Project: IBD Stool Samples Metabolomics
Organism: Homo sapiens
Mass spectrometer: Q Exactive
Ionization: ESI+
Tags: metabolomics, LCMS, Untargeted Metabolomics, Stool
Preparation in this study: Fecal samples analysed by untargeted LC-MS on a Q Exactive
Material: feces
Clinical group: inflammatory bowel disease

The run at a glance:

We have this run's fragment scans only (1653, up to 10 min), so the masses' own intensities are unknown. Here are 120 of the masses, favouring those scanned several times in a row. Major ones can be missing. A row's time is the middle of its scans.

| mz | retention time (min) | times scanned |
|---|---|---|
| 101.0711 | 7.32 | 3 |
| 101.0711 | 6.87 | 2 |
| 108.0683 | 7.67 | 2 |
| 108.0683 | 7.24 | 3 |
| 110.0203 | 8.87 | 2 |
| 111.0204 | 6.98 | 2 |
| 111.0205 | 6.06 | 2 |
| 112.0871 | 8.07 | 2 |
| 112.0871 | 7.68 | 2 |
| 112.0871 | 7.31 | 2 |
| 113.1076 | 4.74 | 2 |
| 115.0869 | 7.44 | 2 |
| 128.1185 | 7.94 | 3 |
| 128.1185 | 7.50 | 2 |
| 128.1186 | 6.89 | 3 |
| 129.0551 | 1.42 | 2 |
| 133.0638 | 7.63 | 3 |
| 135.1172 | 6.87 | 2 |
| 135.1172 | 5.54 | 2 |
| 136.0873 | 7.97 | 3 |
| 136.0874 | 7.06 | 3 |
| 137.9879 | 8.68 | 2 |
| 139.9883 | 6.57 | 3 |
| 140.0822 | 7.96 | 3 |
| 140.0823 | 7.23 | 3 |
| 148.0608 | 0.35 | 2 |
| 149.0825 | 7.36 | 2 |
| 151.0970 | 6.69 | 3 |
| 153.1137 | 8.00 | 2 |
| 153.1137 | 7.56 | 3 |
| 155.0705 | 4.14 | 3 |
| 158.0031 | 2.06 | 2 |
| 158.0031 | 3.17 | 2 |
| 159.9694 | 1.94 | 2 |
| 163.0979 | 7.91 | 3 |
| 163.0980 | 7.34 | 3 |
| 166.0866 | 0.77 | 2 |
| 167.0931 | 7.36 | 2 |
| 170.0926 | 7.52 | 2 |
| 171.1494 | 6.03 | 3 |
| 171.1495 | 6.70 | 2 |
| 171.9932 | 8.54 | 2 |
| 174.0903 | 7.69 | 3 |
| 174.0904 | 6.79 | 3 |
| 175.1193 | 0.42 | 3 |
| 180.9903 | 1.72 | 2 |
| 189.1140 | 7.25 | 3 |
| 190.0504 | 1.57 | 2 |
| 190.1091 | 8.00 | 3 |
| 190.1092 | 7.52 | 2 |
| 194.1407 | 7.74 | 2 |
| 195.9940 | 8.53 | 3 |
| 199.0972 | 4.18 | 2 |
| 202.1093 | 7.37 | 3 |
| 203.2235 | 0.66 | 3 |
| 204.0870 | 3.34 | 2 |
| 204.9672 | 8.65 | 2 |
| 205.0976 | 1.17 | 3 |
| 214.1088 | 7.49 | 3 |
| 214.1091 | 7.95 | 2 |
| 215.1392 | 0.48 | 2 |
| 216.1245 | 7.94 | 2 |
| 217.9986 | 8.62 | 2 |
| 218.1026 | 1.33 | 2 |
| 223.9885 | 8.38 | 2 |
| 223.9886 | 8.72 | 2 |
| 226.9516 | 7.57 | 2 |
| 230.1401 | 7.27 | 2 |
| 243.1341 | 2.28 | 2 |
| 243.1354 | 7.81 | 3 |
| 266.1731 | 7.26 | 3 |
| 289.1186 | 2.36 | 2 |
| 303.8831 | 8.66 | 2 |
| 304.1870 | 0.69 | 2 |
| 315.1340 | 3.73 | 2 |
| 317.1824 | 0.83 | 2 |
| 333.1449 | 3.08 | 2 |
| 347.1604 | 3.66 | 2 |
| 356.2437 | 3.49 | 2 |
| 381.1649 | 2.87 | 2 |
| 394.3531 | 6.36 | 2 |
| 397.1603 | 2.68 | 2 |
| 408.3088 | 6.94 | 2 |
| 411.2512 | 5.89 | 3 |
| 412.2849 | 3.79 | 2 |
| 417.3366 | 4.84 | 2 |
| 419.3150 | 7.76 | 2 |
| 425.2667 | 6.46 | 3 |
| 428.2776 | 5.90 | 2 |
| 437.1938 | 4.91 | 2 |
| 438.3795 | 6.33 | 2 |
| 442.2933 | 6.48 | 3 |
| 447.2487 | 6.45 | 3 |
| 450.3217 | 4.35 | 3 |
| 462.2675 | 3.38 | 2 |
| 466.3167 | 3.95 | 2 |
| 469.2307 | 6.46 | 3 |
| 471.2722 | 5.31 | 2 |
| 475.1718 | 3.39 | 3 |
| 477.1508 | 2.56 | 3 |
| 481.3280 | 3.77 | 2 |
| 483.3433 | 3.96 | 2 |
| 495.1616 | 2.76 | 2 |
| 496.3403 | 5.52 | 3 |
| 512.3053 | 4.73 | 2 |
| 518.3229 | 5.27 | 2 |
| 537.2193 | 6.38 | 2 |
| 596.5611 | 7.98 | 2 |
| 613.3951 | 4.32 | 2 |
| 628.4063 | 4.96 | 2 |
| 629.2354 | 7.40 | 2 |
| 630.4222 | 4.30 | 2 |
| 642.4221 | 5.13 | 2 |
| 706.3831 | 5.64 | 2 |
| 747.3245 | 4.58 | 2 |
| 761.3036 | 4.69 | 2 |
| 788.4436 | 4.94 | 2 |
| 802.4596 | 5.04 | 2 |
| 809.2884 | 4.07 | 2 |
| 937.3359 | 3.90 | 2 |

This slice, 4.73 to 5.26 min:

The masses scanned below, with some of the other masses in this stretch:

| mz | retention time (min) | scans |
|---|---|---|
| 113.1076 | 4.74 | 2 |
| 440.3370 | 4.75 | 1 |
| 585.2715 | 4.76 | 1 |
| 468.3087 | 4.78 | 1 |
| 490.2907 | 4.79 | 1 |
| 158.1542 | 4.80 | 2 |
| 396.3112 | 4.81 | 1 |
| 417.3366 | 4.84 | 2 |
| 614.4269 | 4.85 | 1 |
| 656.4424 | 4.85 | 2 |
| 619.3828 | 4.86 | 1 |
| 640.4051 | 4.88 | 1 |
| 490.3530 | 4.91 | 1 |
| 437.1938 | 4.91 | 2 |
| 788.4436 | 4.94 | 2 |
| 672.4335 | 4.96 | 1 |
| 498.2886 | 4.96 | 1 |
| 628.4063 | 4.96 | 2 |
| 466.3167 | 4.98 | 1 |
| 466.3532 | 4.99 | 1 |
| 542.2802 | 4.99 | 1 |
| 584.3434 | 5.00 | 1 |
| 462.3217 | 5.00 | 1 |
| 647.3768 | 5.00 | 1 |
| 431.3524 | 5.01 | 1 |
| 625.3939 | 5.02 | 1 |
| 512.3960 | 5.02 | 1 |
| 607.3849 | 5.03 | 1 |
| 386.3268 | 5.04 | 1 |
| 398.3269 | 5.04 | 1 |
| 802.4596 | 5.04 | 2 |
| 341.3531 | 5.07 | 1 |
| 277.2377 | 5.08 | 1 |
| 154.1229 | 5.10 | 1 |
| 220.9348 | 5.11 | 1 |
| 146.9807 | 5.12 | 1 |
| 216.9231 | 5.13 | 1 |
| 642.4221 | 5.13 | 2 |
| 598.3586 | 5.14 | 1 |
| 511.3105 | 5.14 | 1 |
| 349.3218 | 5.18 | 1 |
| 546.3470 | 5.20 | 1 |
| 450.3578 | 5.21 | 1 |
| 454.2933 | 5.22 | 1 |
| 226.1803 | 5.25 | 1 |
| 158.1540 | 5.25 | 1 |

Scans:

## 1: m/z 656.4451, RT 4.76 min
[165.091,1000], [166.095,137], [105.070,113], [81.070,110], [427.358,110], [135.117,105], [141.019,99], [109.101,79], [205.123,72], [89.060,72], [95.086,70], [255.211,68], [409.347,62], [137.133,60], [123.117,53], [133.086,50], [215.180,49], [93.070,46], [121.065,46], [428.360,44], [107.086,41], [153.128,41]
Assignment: Low-mass fragments fit 141.019 C6H5O4+, 137.133 C10H17+, 135.117 C10H15+, 123.117 C9H15+, 109.101 C8H13+, 105.070 C8H9+, 95.086 C7H11+, 89.060 C4H9O2+, 81.070 C6H9+. No formula scored well. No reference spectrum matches.

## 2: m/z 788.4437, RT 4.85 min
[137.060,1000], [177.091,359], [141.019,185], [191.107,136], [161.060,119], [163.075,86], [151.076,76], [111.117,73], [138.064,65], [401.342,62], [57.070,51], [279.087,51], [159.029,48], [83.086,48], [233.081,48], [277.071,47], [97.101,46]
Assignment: Low-mass fragments fit 141.019 C6H5O4+, 137.060 C8H9O2+, 111.117 C8H15+, 57.070 C4H9+. No formula scored well. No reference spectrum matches.

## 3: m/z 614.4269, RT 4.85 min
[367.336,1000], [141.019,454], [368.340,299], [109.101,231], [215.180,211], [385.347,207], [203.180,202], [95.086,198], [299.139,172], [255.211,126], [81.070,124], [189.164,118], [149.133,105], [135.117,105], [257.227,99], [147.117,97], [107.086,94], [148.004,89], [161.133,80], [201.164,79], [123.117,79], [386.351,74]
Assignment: C33H60NO9+; most likely C33H56O9 as [M+NH4]+. No structure assigned.
Annotated peaks: 81.070 = C6H9+ | 95.086 = C7H11+ | 107.086 = C8H11+ | 109.101 = C8H13+ | 123.117 = C9H15+ | 135.117 = C10H15+ | 141.019 = C6H5O4+ | 147.117 = C11H15+ | 149.133 = C11H17+ | 161.133 = C12H17+ | 189.164 = C14H21+ | 201.164 = C15H21+ | 203.180 = C15H23+ | 215.180 = C16H23+ | 255.211 = C19H27+ | 257.227 = C19H29+ | 385.347 = C27H45O+

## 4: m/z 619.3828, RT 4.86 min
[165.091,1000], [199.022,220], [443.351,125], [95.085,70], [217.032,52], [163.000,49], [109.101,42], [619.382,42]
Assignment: Elutes with scan 3, and together they fit one molecule, C33H56O9, as [M+NH4]+ there and [M+Na]+ here. So this ion is probably C33H56NaO9+.
Annotated peaks: 95.085 = C7H11+ | 109.101 = C8H13+ | 163.000 = C6H4NaO4+ | 165.091 = C10H13O2+ | 199.022 = C6H8NaO6+ | 217.032 = C6H10NaO7+ | 443.351 = C27H48NaO3+ | 619.382 = C33H56NaO9+ (precursor)

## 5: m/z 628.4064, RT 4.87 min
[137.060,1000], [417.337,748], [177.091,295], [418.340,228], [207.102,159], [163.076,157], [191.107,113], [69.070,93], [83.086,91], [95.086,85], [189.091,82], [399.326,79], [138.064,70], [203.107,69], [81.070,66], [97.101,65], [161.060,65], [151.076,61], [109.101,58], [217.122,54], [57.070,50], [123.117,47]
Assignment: Tentative formulas, best first: C33H58NO10+ 0.74. The first would be C33H54O10 as [M+NH4]+. Assuming C33H58NO10+: fragment formulas: 417.337 C27H45O3+, 399.326 C27H43O2+, 217.122 C14H17O2+, 207.102 C12H15O3+, 203.107 C13H15O2+, 191.107 C12H15O2+, 189.091 C12H13O2+, 177.091 C11H13O2+, 163.076 C10H11O2+, 161.060 C10H9O2+, 151.076 C9H11O2+, 137.060 C8H9O2+, 123.117 C9H15+, 109.101 C8H13+, 97.101 C7H13+, 95.086 C7H11+, 83.086 C6H11+, 81.070 C6H9+, 69.070 C5H9+, 57.070 C4H9+. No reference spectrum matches.

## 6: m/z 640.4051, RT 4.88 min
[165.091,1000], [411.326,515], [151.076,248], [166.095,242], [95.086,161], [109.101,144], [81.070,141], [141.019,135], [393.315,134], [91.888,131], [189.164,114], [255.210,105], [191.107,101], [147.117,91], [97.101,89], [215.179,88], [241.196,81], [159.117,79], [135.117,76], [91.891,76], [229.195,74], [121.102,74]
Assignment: Low-mass fragments fit 159.117 C12H15+, 147.117 C11H15+, 141.019 C6H5O4+, 135.117 C10H15+, 121.102 C9H13+, 109.101 C8H13+, 97.101 C7H13+, 95.086 C7H11+, 81.070 C6H9+. No formula scored well. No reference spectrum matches.

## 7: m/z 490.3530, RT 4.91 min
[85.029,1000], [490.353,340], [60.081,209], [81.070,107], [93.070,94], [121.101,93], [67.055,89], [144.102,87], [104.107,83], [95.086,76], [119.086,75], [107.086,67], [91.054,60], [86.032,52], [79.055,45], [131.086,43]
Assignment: Composition C29H48NO5+; not identified further.
Annotated peaks: 60.081 = C3H10N+ | 67.055 = C5H7+ | 79.055 = C6H7+ | 81.070 = C6H9+ | 85.029 = C4H5O2+ | 91.054 = C7H7+ | 93.070 = C7H9+ | 95.086 = C7H11+ | 104.107 = C5H14NO+ | 107.086 = C8H11+ | 119.086 = C9H11+ | 121.101 = C9H13+ | 131.086 = C10H11+ | 144.102 = C7H14NO2+ | 490.353 = C29H48NO5+ (precursor)

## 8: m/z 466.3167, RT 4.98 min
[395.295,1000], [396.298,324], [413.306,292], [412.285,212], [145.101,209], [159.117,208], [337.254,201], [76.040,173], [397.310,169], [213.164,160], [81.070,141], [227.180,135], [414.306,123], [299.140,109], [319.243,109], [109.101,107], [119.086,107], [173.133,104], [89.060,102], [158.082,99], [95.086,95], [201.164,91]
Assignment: Ion formula probably C26H44NO6+. Some main peaks are unassigned, so the spectrum may be mixed.

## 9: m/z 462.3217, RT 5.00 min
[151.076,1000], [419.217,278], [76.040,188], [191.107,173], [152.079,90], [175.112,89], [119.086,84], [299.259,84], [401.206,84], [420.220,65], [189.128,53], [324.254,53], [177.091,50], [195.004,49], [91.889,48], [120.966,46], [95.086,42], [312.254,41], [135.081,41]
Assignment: C27H44NO5+; most likely C27H43NO5 as [M+H]+. No structure assigned.
Annotated peaks: 76.040 = C2H6NO2+ | 95.086 = C7H11+ | 119.086 = C9H11+ | 135.081 = C9H11O+ | 151.076 = C9H11O2+ | 175.112 = C12H15O+ | 177.091 = C11H13O2+ | 189.128 = C13H17O+ | 191.107 = C12H15O2+ | 299.259 = C18H35O3+ | 312.254 = C18H34NO3+ | 324.254 = C19H34NO3+
Ranked candidates for C27H43NO5 [M+H]+: 0.20 Cc1c(O)cc2c(c1C)OC(C)(CCCC(C)CCCC(C)CCC(=O)NCC(=O)O)CC2 (in silico) | 0.80 other

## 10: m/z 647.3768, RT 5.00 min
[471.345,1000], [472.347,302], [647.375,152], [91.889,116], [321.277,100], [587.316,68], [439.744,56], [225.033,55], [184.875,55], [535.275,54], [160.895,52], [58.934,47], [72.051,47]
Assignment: C34H56NaO10+; most likely C34H56O10 as [M+Na]+. No structure assigned.
Annotated peaks: 321.277 = C19H38NaO2+ | 471.345 = C28H48NaO4+ | 647.375 = C34H56NaO10+ (precursor)

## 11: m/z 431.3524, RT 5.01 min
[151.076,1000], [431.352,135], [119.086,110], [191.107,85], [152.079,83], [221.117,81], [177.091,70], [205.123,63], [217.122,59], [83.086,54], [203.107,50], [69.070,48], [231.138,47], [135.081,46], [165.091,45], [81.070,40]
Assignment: Composition C28H47O3+; not identified further. Likely class: Prenol lipids.
Annotated peaks: 69.070 = C5H9+ | 81.070 = C6H9+ | 83.086 = C6H11+ | 119.086 = C9H11+ | 135.081 = C9H11O+ | 151.076 = C9H11O2+ | 165.091 = C10H13O2+ | 177.091 = C11H13O2+ | 191.107 = C12H15O2+ | 203.107 = C13H15O2+ | 205.123 = C13H17O2+ | 217.122 = C14H17O2+ | 221.117 = C13H17O3+ | 231.138 = C15H19O2+ | 431.352 = C28H47O3+ (precursor)

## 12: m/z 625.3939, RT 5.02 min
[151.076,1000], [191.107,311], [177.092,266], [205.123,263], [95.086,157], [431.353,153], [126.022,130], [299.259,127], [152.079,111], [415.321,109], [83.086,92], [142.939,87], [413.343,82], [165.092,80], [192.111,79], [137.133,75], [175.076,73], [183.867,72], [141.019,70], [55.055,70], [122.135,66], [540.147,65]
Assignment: Appears at about the same time as scan 10, and the two masses fit one molecule, C34H56O10, as [M+Na]+ there and [M+H]+ here. The ion is then C34H57O10+.
Annotated peaks: 55.055 = C4H7+ | 83.086 = C6H11+ | 95.086 = C7H11+ | 137.133 = C10H17+ | 141.019 = C6H5O4+ | 151.076 = C9H11O2+ | 165.092 = C10H13O2+ | 175.076 = C11H11O2+ | 177.092 = C11H13O2+ | 191.107 = C12H15O2+ | 205.123 = C13H17O2+ | 299.259 = C18H35O3+ | 413.343 = C28H45O2+ | 415.321 = C27H43O3+ | 431.353 = C28H47O3+

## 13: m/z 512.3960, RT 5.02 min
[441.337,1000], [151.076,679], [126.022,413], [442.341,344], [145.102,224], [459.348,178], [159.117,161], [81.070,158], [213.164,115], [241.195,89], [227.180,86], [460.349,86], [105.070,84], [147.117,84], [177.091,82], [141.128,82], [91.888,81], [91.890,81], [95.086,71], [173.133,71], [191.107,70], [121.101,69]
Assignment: Ion formula probably C29H54NO6+.
Annotated peaks: 81.070 = C6H9+ | 95.086 = C7H11+ | 105.070 = C8H9+ | 121.101 = C9H13+ | 141.128 = C9H17O+ | 145.102 = C11H13+ | 147.117 = C11H15+ | 151.076 = C9H11O2+ | 159.117 = C12H15+ | 173.133 = C13H17+ | 177.091 = C11H13O2+ | 191.107 = C12H15O2+ | 213.164 = C16H21+ | 227.180 = C17H23+ | 241.195 = C18H25+ | 441.337 = C29H45O3+ | 459.348 = C29H47O4+

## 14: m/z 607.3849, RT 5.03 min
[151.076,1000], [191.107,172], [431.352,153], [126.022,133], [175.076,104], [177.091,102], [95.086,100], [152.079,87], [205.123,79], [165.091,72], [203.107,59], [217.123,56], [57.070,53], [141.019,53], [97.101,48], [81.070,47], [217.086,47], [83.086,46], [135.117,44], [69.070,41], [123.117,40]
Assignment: Composition C34H55O9+; not identified further. Likely class: Prenol lipids.
Annotated peaks: 57.070 = C4H9+ | 69.070 = C5H9+ | 81.070 = C6H9+ | 83.086 = C6H11+ | 95.086 = C7H11+ | 97.101 = C7H13+ | 123.117 = C9H15+ | 135.117 = C10H15+ | 141.019 = C6H5O4+ | 151.076 = C9H11O2+ | 165.091 = C10H13O2+ | 175.076 = C11H11O2+ | 177.091 = C11H13O2+ | 191.107 = C12H15O2+ | 203.107 = C13H15O2+ | 205.123 = C13H17O2+ | 217.086 = C13H13O3+ | 217.123 = C14H17O2+ | 431.352 = C28H47O3+

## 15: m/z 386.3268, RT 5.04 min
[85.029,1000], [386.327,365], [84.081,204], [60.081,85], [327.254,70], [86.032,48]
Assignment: Level 3: CAR 15:0 | C22H43NO4 | [M+H]+. The spectrum gives chain length, not branching or attachment site.
Annotated peaks: 60.081 = C3H10N+ | 84.081 = C5H10N+ | 85.029 = C4H5O2+ | 327.254 = C19H35O4+ | 386.327 = C22H44NO4+ (precursor)

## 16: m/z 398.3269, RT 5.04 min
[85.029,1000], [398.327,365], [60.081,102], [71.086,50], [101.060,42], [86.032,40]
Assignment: CAR 16:1, C23H43NO4, [M+H]+; acylcarnitine by its class-specific fragments.
Annotated peaks: 60.081 = C3H10N+ | 71.086 = C5H11+ | 85.029 = C4H5O2+ | 101.060 = C5H9O2+ | 398.327 = C23H44NO4+ (precursor)

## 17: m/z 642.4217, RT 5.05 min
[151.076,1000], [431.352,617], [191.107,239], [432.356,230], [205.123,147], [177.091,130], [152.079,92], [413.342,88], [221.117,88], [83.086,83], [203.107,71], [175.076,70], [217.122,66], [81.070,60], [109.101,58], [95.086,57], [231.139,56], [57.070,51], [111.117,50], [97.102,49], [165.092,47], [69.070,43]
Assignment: C34H60NO10+; most likely C34H56O10 as [M+NH4]+. No structure assigned.
Annotated peaks: 57.070 = C4H9+ | 69.070 = C5H9+ | 81.070 = C6H9+ | 83.086 = C6H11+ | 95.086 = C7H11+ | 97.102 = C7H13+ | 109.101 = C8H13+ | 111.117 = C8H15+ | 151.076 = C9H11O2+ | 165.092 = C10H13O2+ | 175.076 = C11H11O2+ | 177.091 = C11H13O2+ | 191.107 = C12H15O2+ | 203.107 = C13H15O2+ | 205.123 = C13H17O2+ | 217.122 = C14H17O2+ | 221.117 = C13H17O3+ | 231.139 = C15H19O2+ | 413.342 = C28H45O2+ | 431.352 = C28H47O3+

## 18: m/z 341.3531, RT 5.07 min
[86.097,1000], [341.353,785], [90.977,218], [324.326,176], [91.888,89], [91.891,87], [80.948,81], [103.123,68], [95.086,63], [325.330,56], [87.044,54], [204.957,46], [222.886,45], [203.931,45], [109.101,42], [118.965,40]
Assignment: Neutral losses: NH3 to 324.326. Tentative formulas, best first: C21H45N2O+ 0.76. The first would be C21H44N2O as [M+H]+. Assuming C21H45N2O+: peaks explained: 324.326 C21H42NO+, 109.101 C8H13+, 103.123 C5H15N2+, 95.086 C7H11+, 86.097 C5H12N+. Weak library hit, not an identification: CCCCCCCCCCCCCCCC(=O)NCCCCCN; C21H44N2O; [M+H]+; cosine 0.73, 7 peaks.

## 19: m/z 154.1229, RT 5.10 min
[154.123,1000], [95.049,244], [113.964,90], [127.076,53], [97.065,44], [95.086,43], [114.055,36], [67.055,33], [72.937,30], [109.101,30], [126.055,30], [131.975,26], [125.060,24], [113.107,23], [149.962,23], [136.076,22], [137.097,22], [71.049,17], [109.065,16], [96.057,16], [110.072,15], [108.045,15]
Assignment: Composition C9H16NO+; not identified further.
Annotated peaks: 67.055 = C5H7+ | 71.049 = C4H7O+ | 95.049 = C6H7O+ | 95.086 = C7H11+ | 97.065 = C6H9O+ | 109.065 = C7H9O+ | 109.101 = C8H13+ | 137.097 = C9H13O+ | 154.123 = C9H16NO+ (precursor)

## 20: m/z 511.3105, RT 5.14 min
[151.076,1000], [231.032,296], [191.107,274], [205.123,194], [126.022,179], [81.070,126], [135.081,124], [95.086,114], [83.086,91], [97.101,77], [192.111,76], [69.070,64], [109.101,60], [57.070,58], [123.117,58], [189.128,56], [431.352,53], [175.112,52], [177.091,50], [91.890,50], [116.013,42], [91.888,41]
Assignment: Low-mass fragments fit 135.081 C9H11O+, 123.117 C9H15+, 109.101 C8H13+, 97.101 C7H13+, 95.086 C7H11+, 83.086 C6H11+, 81.070 C6H9+, 69.070 C5H9+, 57.070 C4H9+. No formula scored well. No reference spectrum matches.

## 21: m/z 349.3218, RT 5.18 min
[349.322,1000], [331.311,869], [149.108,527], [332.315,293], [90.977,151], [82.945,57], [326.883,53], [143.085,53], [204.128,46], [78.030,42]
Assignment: Neutral losses: H2O to 331.311. Low-mass fragments fit 149.108 C9H13N2+. No formula scored well. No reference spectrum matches.

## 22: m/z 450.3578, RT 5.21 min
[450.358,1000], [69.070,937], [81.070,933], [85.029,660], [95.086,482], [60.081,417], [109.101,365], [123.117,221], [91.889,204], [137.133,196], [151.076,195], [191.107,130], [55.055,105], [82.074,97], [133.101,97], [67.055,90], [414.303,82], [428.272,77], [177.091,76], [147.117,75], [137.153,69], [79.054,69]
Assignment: Composition C27H48NO4+; not identified further.
Annotated peaks: 55.055 = C4H7+ | 60.081 = C3H10N+ | 67.055 = C5H7+ | 69.070 = C5H9+ | 79.054 = C6H7+ | 81.070 = C6H9+ | 85.029 = C4H5O2+ | 95.086 = C7H11+ | 109.101 = C8H13+ | 123.117 = C9H15+ | 133.101 = C10H13+ | 137.133 = C10H17+ | 147.117 = C11H15+ | 151.076 = C9H11O2+ | 177.091 = C11H13O2+ | 191.107 = C12H15O2+ | 450.358 = C27H48NO4+ (precursor)

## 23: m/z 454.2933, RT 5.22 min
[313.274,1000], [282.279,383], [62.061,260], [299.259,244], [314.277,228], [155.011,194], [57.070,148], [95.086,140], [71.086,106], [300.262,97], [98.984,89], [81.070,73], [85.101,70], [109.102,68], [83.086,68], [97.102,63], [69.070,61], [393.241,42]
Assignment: Level 3: LPE 16:0 | C21H44NO7P | [M+H]+.
Annotated peaks: 57.070 = C4H9+ | 62.061 = C2H8NO+ | 69.070 = C5H9+ | 71.086 = C5H11+ | 81.070 = C6H9+ | 83.086 = C6H11+ | 85.101 = C6H13+ | 95.086 = C7H11+ | 97.102 = C7H13+ | 98.984 = H4O4P+ | 109.102 = C8H13+ | 155.011 = C3H8O5P+ | 282.279 = C18H36NO+ | 299.259 = C18H35O3+ | 313.274 = C19H37O3+ | 393.241 = C19H38O6P+

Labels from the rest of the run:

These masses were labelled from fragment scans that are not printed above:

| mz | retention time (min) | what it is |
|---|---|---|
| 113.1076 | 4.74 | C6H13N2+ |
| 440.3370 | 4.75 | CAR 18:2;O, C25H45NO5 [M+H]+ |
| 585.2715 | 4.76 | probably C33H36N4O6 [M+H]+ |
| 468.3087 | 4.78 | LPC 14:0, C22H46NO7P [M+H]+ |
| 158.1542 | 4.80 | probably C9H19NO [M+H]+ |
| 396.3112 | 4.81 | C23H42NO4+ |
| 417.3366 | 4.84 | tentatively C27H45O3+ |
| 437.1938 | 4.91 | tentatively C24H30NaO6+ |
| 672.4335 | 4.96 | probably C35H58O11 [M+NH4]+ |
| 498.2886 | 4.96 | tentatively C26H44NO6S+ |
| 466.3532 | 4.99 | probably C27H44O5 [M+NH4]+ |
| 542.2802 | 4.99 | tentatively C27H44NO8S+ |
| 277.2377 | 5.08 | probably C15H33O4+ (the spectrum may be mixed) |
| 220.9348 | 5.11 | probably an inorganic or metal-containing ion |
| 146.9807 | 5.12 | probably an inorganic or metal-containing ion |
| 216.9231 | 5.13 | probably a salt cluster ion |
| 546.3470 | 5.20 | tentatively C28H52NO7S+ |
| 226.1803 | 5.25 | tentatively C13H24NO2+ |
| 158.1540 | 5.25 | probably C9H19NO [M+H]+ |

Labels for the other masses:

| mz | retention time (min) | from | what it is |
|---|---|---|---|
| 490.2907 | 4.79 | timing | probably [M+Na]+ of the molecule that gives 468.3087 (LPC 14:0) |
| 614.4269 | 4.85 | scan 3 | probably C33H56O9 [M+NH4]+ |
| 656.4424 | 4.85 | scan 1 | unlabelled |
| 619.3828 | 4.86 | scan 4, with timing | probably [M+Na]+ of the molecule that gives 614.4269 (C33H56O9) |
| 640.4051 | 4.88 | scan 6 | unlabelled |
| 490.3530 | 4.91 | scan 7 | C29H48NO5+ |
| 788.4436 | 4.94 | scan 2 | unlabelled |
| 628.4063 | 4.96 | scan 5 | unlabelled |
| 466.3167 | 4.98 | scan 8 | tentatively C26H44NO6+ (the spectrum may be mixed) |
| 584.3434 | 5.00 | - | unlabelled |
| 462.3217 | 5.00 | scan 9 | probably C27H43NO5 [M+H]+ |
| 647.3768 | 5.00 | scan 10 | probably C34H56O10 [M+Na]+ |
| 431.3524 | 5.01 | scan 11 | C28H47O3+ |
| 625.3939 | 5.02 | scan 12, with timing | probably [M+H]+ of the molecule that gives 647.3768 (C34H56O10) |
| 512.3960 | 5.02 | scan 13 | tentatively C29H54NO6+ |
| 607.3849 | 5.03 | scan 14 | C34H55O9+ |
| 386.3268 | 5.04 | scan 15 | CAR 15:0, C22H43NO4 [M+H]+ |
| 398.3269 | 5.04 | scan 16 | CAR 16:1, C23H43NO4 [M+H]+ |
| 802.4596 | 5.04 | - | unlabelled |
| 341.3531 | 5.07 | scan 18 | unlabelled |
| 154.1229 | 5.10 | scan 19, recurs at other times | C9H16NO+ (perhaps background, or a peak's tail) |
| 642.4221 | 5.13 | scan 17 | probably C34H56O10 [M+NH4]+ |
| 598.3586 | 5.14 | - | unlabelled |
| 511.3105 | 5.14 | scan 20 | unlabelled |
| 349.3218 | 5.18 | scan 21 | unlabelled |
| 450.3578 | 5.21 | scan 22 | C27H48NO4+ |
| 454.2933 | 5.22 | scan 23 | LPE 16:0, C21H44NO7P [M+H]+ |

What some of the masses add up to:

- At 4.78 min, 2 masses probably come from one molecule, LPC 14:0 (C22H46NO7P): 468.3087 [M+H]+ and 490.2907 [M+Na]+.
- At 4.85 min, 2 masses probably come from one molecule, C33H56O9: 614.4269 [M+NH4]+ and 619.3828 [M+Na]+.
- At 5.00 min, 2 masses probably come from one molecule, C34H56O10: 647.3768 [M+Na]+ and 625.3939 [M+H]+.